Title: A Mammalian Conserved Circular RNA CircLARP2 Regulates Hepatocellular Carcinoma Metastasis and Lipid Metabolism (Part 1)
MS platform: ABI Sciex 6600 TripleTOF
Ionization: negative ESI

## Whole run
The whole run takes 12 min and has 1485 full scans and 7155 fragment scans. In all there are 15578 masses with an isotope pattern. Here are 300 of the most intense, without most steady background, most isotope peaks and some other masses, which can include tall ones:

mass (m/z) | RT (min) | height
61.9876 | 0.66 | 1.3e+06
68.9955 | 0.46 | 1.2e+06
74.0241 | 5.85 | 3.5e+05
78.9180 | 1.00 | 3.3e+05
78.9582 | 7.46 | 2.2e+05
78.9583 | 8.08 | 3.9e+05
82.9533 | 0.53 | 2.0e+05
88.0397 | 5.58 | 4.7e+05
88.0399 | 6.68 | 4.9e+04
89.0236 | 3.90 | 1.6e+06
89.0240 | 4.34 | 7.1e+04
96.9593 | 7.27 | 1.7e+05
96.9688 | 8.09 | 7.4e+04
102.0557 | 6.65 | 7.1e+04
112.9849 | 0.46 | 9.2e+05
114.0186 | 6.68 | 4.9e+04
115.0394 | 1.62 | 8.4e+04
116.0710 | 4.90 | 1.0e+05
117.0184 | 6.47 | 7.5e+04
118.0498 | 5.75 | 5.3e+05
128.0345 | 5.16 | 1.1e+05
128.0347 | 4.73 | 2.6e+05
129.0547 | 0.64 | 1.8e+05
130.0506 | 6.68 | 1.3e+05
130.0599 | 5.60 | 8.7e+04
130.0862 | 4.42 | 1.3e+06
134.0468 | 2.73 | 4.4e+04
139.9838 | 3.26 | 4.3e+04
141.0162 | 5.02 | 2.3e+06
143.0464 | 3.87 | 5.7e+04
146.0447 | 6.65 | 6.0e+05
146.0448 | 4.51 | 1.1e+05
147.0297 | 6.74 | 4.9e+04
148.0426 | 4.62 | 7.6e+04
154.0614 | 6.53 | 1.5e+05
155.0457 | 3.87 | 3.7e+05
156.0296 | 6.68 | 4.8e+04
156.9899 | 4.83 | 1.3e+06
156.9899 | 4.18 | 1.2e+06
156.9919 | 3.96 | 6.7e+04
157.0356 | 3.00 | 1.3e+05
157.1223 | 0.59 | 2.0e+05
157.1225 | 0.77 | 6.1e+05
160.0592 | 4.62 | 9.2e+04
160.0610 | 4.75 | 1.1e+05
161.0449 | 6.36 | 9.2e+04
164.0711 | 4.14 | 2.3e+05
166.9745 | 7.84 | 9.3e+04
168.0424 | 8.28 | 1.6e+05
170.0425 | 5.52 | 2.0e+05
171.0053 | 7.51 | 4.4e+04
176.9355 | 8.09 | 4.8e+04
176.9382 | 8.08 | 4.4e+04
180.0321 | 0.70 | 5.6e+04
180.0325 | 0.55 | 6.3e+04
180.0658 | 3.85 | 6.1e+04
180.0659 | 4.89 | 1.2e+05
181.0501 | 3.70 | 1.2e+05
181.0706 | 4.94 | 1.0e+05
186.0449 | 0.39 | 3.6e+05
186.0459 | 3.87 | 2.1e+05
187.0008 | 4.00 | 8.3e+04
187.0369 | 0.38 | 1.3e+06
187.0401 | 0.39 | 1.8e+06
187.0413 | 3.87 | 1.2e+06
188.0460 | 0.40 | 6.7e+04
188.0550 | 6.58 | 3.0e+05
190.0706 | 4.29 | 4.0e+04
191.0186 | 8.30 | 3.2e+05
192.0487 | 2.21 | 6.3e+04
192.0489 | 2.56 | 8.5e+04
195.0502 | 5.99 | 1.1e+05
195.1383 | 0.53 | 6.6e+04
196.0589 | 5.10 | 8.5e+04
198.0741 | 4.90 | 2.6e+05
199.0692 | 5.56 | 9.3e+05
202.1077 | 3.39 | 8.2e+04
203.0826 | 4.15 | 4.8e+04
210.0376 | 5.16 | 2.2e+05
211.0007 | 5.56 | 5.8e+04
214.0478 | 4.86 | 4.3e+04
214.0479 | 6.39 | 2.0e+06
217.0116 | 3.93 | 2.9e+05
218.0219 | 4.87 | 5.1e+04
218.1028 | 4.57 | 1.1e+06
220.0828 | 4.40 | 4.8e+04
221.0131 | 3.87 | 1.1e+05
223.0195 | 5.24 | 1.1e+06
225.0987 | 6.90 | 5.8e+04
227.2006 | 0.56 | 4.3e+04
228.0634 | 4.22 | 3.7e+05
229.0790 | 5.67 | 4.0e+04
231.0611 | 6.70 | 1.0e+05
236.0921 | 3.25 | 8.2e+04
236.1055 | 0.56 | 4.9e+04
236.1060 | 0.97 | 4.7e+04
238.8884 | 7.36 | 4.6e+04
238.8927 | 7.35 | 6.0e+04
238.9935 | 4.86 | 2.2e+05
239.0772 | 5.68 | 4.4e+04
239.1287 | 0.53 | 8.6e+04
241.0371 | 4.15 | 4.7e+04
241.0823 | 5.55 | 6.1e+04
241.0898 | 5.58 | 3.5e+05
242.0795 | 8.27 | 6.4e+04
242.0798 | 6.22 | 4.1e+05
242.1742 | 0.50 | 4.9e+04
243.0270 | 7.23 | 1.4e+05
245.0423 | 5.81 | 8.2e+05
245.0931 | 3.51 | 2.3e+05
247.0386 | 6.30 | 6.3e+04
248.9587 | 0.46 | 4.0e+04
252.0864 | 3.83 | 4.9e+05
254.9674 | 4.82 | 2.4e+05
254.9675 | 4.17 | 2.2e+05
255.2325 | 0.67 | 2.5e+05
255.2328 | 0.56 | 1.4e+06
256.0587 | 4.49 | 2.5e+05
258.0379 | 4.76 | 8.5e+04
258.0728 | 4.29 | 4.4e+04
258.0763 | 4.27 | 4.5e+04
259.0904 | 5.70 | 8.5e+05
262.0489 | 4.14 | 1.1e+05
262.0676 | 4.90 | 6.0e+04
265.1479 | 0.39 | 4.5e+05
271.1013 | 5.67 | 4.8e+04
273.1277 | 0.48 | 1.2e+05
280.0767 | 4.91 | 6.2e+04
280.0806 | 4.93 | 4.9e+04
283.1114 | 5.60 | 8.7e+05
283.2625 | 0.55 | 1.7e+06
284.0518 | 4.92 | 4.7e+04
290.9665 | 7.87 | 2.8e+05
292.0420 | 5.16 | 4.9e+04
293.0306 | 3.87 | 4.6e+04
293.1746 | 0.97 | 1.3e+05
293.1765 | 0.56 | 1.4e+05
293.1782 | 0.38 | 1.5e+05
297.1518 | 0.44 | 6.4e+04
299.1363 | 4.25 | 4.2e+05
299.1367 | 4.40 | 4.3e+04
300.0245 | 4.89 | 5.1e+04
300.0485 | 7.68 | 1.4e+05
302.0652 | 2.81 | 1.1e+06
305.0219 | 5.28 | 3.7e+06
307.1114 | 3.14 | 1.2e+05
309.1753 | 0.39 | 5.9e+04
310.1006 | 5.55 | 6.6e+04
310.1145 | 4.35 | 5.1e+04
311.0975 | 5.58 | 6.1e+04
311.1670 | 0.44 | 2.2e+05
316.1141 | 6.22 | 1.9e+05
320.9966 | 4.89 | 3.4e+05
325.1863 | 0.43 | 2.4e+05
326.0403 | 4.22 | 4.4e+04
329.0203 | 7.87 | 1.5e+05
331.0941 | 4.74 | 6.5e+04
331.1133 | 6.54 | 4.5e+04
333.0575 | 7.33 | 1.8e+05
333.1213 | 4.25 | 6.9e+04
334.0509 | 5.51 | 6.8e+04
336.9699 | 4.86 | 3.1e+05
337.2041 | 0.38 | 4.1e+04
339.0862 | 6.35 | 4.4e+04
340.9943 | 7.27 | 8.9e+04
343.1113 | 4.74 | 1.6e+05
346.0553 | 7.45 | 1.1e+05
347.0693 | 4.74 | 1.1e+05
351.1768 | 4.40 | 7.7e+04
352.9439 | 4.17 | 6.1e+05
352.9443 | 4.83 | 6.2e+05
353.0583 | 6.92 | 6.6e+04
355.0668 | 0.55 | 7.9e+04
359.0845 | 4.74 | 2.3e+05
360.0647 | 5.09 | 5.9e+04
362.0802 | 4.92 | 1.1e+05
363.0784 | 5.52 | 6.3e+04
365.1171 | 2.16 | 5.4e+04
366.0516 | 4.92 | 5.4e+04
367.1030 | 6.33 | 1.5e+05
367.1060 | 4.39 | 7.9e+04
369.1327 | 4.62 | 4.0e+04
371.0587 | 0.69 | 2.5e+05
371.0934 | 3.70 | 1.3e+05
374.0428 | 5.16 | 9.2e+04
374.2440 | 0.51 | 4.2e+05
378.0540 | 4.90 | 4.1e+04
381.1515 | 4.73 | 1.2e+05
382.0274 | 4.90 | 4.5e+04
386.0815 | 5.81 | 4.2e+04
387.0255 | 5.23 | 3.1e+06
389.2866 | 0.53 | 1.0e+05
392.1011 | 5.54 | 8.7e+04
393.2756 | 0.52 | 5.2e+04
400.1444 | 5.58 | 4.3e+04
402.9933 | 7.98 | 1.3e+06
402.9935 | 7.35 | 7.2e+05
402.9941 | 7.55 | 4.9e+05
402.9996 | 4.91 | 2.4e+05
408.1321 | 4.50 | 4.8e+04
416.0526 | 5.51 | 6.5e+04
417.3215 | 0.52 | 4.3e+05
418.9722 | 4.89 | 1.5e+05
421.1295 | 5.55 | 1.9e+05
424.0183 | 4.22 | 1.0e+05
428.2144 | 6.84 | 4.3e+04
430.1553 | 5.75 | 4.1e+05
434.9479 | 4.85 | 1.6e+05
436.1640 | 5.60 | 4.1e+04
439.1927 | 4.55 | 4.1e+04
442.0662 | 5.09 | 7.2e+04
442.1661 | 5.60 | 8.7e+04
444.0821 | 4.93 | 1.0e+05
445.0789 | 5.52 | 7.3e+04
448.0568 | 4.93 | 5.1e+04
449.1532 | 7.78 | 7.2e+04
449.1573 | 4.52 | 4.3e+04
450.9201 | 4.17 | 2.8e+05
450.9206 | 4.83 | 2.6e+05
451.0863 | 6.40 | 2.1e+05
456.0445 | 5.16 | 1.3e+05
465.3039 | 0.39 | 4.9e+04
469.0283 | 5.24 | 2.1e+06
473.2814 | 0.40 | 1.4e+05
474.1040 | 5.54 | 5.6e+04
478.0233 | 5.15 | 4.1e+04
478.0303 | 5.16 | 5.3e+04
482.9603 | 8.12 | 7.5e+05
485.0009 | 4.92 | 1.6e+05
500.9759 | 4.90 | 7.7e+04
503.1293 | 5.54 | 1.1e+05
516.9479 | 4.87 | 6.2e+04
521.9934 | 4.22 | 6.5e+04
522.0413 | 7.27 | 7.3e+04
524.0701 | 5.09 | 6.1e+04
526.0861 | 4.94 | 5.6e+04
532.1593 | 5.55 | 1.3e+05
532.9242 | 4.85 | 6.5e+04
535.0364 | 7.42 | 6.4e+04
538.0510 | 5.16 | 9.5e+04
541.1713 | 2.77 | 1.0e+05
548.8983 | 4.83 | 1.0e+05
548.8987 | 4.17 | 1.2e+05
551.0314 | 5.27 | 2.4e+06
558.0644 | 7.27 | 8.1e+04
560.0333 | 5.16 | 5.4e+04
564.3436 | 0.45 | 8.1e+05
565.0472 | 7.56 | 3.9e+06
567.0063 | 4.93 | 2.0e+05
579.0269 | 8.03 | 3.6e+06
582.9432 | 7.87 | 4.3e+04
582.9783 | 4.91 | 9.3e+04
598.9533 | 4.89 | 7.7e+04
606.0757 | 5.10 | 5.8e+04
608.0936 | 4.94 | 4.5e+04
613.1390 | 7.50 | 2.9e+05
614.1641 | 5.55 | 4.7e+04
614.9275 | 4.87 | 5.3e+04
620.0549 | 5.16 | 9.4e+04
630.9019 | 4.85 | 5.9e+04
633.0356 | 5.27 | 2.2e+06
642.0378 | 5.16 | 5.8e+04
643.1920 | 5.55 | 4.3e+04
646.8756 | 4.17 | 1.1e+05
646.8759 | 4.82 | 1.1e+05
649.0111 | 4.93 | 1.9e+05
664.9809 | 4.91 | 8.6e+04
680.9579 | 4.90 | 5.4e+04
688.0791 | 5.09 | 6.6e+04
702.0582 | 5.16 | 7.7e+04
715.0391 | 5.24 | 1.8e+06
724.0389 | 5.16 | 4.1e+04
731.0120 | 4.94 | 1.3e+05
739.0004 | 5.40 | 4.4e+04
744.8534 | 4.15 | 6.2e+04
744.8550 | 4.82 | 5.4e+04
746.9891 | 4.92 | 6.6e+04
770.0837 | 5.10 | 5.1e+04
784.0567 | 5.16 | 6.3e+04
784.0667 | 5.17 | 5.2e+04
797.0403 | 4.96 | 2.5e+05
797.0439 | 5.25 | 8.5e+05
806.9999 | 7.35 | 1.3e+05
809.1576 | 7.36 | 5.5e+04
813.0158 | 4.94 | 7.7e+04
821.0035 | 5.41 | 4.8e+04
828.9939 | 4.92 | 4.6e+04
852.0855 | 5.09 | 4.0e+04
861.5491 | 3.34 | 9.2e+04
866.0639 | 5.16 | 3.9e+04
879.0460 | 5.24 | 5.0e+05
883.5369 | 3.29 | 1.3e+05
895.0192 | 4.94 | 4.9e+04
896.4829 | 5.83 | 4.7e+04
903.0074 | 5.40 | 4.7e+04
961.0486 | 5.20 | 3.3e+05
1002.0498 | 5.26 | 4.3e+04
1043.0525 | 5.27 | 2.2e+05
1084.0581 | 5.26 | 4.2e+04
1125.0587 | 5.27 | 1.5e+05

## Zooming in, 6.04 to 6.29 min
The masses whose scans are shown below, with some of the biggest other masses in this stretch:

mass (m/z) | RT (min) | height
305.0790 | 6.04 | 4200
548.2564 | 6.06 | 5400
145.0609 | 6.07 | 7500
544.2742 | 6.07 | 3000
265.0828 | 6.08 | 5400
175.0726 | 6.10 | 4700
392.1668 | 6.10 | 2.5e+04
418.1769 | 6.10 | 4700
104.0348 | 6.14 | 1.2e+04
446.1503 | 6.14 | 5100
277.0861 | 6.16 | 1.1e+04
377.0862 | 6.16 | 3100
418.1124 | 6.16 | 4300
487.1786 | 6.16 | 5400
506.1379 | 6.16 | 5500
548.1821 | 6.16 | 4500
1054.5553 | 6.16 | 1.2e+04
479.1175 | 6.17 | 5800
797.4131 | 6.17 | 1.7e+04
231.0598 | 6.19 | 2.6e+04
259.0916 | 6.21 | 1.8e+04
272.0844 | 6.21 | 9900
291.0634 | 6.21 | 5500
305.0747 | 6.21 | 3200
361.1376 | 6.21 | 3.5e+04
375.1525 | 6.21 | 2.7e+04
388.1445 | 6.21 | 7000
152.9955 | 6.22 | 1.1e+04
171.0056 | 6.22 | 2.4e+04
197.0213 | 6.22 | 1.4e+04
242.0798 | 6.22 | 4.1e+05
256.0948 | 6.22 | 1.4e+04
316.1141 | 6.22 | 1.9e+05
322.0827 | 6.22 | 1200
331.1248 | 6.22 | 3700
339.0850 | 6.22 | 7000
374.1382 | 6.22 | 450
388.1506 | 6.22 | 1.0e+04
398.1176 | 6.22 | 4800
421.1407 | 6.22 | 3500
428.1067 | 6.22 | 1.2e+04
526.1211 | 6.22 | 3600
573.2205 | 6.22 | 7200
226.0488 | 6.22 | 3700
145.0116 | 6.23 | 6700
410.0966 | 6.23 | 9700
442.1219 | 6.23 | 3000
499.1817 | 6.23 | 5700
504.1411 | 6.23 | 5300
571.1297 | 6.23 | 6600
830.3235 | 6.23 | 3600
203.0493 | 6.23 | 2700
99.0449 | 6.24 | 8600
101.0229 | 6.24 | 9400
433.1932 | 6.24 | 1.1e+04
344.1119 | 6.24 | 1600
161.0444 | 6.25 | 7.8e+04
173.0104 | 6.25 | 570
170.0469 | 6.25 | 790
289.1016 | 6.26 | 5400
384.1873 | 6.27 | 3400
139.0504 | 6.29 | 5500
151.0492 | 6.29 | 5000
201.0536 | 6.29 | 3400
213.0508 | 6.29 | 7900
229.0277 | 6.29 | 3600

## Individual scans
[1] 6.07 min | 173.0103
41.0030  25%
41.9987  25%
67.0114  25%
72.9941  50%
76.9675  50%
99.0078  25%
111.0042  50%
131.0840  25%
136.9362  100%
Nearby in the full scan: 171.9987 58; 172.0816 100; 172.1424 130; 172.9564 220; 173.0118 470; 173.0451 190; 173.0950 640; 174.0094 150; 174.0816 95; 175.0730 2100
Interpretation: By mass alone: 72.9941 C2HO3-, 41.0030 C2HO-. No confident formula. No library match. The spectrum may be mixed.

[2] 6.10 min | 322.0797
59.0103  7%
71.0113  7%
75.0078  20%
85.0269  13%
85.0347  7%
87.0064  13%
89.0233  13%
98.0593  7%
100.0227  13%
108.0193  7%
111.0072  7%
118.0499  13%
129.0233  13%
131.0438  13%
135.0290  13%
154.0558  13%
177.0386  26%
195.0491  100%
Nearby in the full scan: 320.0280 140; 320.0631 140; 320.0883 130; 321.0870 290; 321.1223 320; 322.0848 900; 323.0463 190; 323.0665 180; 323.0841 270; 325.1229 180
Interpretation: By mass alone: 118.0499 C4H8NO3-, 108.0193 C4H2N3O-, 89.0233 C3H5O3-, 75.0078 C2H3O3-. No confident formula. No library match.

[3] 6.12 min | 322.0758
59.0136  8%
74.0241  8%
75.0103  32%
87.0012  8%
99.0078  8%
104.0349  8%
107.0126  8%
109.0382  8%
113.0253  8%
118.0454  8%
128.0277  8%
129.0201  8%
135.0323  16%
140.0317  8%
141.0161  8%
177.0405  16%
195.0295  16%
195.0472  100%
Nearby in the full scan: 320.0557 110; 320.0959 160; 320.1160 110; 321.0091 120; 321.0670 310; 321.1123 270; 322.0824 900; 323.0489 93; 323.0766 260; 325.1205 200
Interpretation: By mass alone: 129.0201 C5H5O4-, 113.0253 C5H5O3-, 104.0349 C3H6NO3-, 74.0241 C2H4NO2-, 59.0136 C2H3O2-. No confident formula. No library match.

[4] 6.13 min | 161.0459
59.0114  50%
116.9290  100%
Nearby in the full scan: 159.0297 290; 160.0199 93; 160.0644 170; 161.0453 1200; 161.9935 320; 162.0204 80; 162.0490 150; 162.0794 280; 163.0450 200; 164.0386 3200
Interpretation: Best ion formula, uncertain: C6H9O5-. A better scan would help confirm this. Much of the strong signal is not assigned to this ion.

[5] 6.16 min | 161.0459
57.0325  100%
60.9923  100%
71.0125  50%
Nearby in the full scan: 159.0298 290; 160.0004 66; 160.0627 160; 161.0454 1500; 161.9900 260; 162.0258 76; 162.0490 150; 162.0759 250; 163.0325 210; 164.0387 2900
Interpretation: Best ion formula, uncertain: C6H9O5-.

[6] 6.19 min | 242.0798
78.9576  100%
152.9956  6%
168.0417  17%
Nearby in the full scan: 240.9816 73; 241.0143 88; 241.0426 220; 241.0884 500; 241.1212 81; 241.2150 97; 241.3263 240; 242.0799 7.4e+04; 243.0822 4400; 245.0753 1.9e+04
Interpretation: Ion formula C7H17NO6P-; adduct and structure open. A better scan would help confirm this.

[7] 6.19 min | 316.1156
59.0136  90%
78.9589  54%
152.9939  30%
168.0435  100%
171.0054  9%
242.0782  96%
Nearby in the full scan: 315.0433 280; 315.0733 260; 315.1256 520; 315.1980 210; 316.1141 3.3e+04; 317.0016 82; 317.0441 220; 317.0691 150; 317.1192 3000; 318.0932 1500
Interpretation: [M+CH3COO]- of C8H20NO6P: Glycero-3-phosphocholine, C[N+](C)(C)CCOP(=O)([O-])OCC(O)CO. Estimated probability 0.99. Likely class: Glycerophospholipids.
Assigned peaks: 59.0136 C2H3O2- | 78.9589 O3P- metaphosphate | 168.0435 C4H11NO4P- | 171.0054 C3H8O6P- | 242.0782 C7H17NO6P- from *[N+](C)(C)CCOP(=O)([O-])OCC(O)CO
Possible structures for C8H20NO6P [M+CH3COO]- (probability): Glycero-3-phosphocholine, C[N+](C)(C)CCOP(=O)([O-])OCC(O)CO, p=0.99 | not listed, p=0.01

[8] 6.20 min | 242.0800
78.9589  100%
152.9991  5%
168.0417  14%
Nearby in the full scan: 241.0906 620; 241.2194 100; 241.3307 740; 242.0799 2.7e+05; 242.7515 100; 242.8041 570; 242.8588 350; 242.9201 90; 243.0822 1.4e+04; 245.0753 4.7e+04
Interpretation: Ion formula C7H17NO6P-; adduct and structure open. Estimated probability 1.00.
Assigned peaks: 78.9589 O3P- | 168.0417 C4H11NO4P- (loss of C3H6O2)

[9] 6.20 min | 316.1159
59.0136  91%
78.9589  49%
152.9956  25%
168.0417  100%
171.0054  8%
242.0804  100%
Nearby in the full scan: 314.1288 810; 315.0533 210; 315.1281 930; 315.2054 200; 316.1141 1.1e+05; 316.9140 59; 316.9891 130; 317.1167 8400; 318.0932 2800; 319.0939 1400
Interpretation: [M+CH3COO]- of C8H20NO6P: Glycero-3-phosphocholine, C[N+](C)(C)CCOP(=O)([O-])OCC(O)CO. Estimated probability 0.99. Likely class: Glycerophospholipids.
Assigned peaks: 59.0136 C2H3O2- | 78.9589 O3P- metaphosphate | 152.9956 C3H6O5P- glycerophosphate minus water | 168.0417 C4H11NO4P- | 171.0054 C3H8O6P- | 242.0804 C7H17NO6P- from *[N+](C)(C)CCOP(=O)([O-])OCC(O)CO
Possible structures for C8H20NO6P [M+CH3COO]- (probability): Glycero-3-phosphocholine, C[N+](C)(C)CCOP(=O)([O-])OCC(O)CO, p=0.99 | not listed, p=0.01

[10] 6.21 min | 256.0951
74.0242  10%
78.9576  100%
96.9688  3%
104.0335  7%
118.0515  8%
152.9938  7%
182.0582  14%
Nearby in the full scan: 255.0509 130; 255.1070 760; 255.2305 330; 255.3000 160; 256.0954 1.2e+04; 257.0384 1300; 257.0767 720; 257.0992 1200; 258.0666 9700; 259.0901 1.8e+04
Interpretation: Appears at about the same time as scan 7, and the two masses fit one molecule, C8H20NO6P, as [M+CH3COO]- there and [M-H]- here. The ion is then C8H19NO6P-.

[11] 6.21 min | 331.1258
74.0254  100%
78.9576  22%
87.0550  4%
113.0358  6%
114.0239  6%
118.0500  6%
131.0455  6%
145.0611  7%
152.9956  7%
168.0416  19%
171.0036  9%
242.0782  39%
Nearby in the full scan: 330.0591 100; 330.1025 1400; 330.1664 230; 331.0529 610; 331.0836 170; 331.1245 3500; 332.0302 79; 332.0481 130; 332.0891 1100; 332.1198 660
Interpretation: By mass alone: 145.0611 C5H9N2O3-, 118.0500 C4H8NO3-, 74.0254 C2H4NO2-. Tentative formulas, best first: C10H24N2O8P-, score 0.10. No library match.

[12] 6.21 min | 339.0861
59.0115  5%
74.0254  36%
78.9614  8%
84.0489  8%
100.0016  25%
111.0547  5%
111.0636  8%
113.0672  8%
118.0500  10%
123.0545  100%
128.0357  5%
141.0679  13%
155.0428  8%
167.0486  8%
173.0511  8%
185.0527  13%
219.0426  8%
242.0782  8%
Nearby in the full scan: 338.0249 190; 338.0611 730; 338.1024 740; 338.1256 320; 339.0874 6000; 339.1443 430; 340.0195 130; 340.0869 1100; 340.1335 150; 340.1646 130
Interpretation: By mass alone: 128.0357 C5H6NO3-, 118.0500 C4H8NO3-, 74.0254 C2H4NO2-. No confident formula. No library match.

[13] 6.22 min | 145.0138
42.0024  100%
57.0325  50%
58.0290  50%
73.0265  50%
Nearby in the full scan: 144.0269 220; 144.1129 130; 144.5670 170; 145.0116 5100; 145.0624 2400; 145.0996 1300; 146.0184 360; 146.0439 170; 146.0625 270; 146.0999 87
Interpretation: Likely formula C5H6O5 ([M-H]-, ion C5H5O5-). Much of the strong signal is not assigned to this ion.

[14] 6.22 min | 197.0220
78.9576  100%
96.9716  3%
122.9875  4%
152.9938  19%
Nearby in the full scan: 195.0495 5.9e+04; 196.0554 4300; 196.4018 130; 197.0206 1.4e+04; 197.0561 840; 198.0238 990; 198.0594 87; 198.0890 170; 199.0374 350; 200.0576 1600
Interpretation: Ion formula C6H10ClO5-; adduct and structure open. Another ion of the same compound would help confirm this. Much of the strong signal is not assigned to this ion.

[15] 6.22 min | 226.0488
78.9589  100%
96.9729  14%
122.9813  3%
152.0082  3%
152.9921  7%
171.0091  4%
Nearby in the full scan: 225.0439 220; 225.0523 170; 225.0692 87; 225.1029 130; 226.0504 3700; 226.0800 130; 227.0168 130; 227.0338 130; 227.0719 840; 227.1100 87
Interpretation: Likely formula C6H14NO6P ([M-H]-, ion C6H13NO6P-). Estimated probability 0.98. Likely class: Glycerophospholipids.
Assigned peaks: 78.9589 O3P-

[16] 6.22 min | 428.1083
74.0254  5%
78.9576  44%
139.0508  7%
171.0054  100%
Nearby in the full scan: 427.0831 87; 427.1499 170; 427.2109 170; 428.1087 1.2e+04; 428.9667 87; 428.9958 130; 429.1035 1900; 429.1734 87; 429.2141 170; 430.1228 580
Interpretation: By mass alone: 139.0508 C6H7N2O2-, 74.0254 C2H4NO2-. No confident formula. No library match.

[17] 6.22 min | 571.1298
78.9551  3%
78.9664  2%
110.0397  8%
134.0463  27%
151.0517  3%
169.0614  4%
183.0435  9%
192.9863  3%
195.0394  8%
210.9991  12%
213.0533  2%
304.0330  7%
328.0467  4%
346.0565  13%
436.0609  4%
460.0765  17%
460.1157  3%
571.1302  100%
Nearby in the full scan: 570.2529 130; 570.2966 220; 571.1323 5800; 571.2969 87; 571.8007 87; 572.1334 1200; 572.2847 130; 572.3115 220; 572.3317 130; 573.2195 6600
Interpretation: Likely formula C19H25N8O11P ([M-H]-, ion C19H24N8O11P-). Estimated probability 0.94.
Assigned peaks: 460.1157 C18H19N7O6P- | 571.1302 precursor
Possible structures for C19H25N8O11P [M-H]- (probability): CpA, Nc1ccn(C2OC(CO)C(OP(=O)(O)OCC3OC(n4cnc5c(N)ncnc54)C(O)C3O)C2O)c(=O)n1, p=0.12 | Nc1ccn(C2OC(COP(=O)(O)OC3C(CO)OC(n4cnc5c(N)ncnc54)C3O)C(O)C2O)c(=O)n1, p=0.08 | Nc1ccn(C2OC(CO)C(O)C2OP(=O)(O)OCC2OC(n3cnc4c(N)ncnc43)C(O)C2O)c(=O)n1, p=0.08 | not listed, p=0.72

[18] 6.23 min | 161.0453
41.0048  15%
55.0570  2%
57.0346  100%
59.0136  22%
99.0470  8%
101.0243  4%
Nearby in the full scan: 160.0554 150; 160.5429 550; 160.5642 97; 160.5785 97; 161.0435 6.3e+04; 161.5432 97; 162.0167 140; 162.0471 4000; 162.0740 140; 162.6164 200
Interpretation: Ion formula C6H9O5-; adduct and structure open. Possibly formed in the source. Estimated probability 1.00.
Assigned peaks: 57.0346 C3H5O- | 59.0136 C2H3O2-

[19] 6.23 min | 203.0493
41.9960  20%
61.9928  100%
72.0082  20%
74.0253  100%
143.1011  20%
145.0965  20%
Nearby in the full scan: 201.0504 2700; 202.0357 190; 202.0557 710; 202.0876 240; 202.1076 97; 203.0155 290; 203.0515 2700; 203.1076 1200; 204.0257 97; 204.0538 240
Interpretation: Ion formula C7H11N2O3S-; adduct and structure open. A better scan would help confirm this. Much of the strong signal is not assigned to this ion.

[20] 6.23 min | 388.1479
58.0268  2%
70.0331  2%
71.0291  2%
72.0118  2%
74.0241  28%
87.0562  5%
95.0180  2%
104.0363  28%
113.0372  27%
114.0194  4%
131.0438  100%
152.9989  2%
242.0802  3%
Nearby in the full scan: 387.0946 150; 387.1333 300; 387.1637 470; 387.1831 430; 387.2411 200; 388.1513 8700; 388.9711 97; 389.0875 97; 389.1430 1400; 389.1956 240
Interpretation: By mass alone: 87.0562 C3H7N2O-, 74.0241 C2H4NO2-. No confident formula. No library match.

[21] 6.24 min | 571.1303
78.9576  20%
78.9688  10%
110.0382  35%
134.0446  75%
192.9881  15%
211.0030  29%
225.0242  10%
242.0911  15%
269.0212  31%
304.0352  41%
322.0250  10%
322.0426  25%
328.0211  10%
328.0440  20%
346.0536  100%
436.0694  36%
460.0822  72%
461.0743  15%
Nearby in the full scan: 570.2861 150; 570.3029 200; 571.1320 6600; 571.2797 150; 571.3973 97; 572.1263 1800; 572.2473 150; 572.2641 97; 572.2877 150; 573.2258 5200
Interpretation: Likely formula C19H25N8O11P ([M-H]-, ion C19H24N8O11P-). A better scan would help confirm this. Estimated probability 0.72.
Assigned peaks: 461.0743 C16H14N8O7P-
Possible structures for C19H25N8O11P [M-H]- (probability): CpA, Nc1ccn(C2OC(CO)C(OP(=O)(O)OCC3OC(n4cnc5c(N)ncnc54)C(O)C3O)C2O)c(=O)n1, p=0.15 | Nc1ccn(C2OC(COP(=O)(O)OC3C(CO)OC(n4cnc5c(N)ncnc54)C3O)C(O)C2O)c(=O)n1, p=0.13 | Nc1ccn(C2OC(COP(=O)(O)OC3C(O)C(CO)OC3n3cnc4c(N)ncnc43)C(O)C2O)c(=O)n1, p=0.09 | Nc1ccn(C2OC(COP(=O)(O)OC3C(O)C(CO)OC3n3cnc4ncnc(N)c43)C(O)C2O)c(=O)n1, p=0.03 | not listed, p=0.60

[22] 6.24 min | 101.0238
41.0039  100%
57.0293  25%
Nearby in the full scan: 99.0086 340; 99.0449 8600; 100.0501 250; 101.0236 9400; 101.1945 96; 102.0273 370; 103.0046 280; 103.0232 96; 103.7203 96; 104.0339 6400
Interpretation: Ion formula C4H5O3-; adduct and structure open. A better scan would help confirm this. Estimated probability 0.98.
Assigned peaks: 41.0039 C2HO- (loss of C2H4O2)

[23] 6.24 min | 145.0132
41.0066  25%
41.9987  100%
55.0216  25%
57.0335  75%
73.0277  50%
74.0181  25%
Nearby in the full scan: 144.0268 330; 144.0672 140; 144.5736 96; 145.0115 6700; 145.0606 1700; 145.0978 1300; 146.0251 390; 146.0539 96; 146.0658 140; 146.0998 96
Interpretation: Likely formula C5H6O5 ([M-H]-, ion C5H5O5-). Much of the strong signal is not assigned to this ion.

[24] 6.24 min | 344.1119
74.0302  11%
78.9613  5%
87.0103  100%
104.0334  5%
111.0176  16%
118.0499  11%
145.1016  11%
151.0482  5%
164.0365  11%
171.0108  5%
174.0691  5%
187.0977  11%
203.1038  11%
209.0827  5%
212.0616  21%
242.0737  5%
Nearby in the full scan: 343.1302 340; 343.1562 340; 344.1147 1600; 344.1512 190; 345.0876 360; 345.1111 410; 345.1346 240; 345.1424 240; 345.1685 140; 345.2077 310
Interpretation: Best ion formula, uncertain: C13H18N3O8-. A better scan would help confirm this. Estimated probability 0.61.
Assigned peaks: 118.0499 C4H8NO3- | 145.1016 C11H13- | 187.0977 C9H15O4- | 203.1038 C8H15N2O4- | 209.0827 C11H13O4-

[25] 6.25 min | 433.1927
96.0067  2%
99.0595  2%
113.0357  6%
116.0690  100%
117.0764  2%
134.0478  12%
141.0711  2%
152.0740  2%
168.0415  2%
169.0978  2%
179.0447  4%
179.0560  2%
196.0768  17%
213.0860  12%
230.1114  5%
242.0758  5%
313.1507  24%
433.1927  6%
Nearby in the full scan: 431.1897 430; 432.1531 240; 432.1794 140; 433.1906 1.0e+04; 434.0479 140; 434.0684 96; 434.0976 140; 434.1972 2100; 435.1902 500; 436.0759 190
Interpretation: Likely formula C17H30N4O9 ([M-H]-, ion C17H29N4O9-). Estimated probability 0.72.
Assigned peaks: 113.0357 C4H5N2O2- | 134.0478 C7H6N2O-• | 196.0768 C13H10NO- | 433.1927 precursor

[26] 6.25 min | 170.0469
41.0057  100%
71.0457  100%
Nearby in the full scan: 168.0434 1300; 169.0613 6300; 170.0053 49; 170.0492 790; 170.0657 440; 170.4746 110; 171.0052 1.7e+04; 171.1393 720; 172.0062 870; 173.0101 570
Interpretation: Ion formula C7H8NO4-; adduct and structure open. Possibly formed in the source. Much of the strong signal is not assigned to this ion.

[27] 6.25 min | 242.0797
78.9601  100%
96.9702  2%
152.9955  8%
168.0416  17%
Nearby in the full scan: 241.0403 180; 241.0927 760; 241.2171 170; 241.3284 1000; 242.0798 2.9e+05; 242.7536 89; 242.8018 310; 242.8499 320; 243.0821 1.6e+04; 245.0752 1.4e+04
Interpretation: Ion formula C7H17NO6P-; adduct and structure open. A better scan would help confirm this.

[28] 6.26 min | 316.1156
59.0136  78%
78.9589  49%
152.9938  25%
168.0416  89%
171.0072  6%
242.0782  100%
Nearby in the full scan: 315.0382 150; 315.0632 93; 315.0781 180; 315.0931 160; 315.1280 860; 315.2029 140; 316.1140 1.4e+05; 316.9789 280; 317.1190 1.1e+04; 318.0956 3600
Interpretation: [M+CH3COO]- of C8H20NO6P: Glycero-3-phosphocholine, C[N+](C)(C)CCOP(=O)([O-])OCC(O)CO. Estimated probability 0.99. Likely class: Glycerophospholipids.
Assigned peaks: 59.0136 C2H3O2- | 78.9589 O3P- metaphosphate | 168.0416 C4H11NO4P- | 242.0782 C7H17NO6P- from *[N+](C)(C)CCOP(=O)([O-])OCC(O)CO
Possible structures for C8H20NO6P [M+CH3COO]- (probability): Glycero-3-phosphocholine, C[N+](C)(C)CCOP(=O)([O-])OCC(O)CO, p=0.99 | not listed, p=0.01

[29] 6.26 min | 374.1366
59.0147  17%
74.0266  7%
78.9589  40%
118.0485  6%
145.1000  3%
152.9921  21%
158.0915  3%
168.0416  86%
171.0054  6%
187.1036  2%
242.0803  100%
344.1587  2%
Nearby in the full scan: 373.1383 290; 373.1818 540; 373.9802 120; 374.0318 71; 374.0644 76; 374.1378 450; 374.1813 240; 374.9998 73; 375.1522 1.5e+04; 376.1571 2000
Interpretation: Tentative formulas, best first: C16H25NO7P-, score 0.80. The first would be C16H26NO7P as [M-H]-. Under C16H25NO7P-: assigned product ions: 171.0054 C3H8O6P-, 168.0416 C4H11NO4P-, 78.9589 O3P-, 59.0147 C2H3O2-. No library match. The spectrum may be mixed.

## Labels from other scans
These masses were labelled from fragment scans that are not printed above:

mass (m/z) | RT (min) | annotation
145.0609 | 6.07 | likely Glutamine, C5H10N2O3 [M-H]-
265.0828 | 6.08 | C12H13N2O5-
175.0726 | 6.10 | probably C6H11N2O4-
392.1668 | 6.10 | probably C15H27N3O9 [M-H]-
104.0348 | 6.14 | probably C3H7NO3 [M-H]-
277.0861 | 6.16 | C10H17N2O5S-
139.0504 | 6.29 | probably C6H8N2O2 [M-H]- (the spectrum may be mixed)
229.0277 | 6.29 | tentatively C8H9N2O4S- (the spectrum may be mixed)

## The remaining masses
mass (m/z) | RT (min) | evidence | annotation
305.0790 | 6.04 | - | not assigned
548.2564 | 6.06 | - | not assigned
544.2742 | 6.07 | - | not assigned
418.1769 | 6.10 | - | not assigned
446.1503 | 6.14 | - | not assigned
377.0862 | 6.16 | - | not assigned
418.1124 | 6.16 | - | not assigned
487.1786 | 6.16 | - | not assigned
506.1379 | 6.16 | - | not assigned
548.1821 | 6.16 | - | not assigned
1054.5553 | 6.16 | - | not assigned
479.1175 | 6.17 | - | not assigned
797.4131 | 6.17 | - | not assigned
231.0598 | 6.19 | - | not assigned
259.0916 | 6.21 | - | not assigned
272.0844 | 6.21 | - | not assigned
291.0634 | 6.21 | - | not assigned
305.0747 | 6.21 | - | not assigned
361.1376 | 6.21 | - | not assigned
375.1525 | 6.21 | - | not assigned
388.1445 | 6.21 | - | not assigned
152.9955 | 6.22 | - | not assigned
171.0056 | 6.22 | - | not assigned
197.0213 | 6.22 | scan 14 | probably C6H10ClO5- (the spectrum may be mixed)
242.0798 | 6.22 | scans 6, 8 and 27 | probably C7H17NO6P-
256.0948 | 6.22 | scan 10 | probably C8H19NO6P-
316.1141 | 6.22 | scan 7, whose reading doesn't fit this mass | not assigned
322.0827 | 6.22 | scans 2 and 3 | not assigned
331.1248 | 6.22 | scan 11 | not assigned
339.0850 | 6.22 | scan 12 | not assigned
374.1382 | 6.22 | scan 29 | not assigned
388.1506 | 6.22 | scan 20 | not assigned
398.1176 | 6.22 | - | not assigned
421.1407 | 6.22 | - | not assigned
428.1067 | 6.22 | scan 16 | not assigned
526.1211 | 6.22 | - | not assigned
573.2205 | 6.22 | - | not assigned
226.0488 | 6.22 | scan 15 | probably C6H14NO6P [M-H]-
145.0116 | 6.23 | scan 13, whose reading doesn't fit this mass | not assigned
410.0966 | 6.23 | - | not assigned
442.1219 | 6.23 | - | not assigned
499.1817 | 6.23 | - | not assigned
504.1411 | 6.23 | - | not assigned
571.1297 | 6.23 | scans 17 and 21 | probably C19H25N8O11P [M-H]-
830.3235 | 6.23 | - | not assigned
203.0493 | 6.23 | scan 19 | probably C7H11N2O3S- (the spectrum may be mixed)
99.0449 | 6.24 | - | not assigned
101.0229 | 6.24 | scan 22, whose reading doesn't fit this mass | not assigned
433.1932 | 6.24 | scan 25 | probably C17H30N4O9 [M-H]-
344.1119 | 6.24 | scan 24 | tentatively C13H18N3O8-
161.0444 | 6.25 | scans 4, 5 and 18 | tentatively C6H9O5- (the spectrum may be mixed)
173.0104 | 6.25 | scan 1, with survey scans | probably an isotope peak of 171.0056
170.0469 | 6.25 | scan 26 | probably C7H8NO4- (the spectrum may be mixed)
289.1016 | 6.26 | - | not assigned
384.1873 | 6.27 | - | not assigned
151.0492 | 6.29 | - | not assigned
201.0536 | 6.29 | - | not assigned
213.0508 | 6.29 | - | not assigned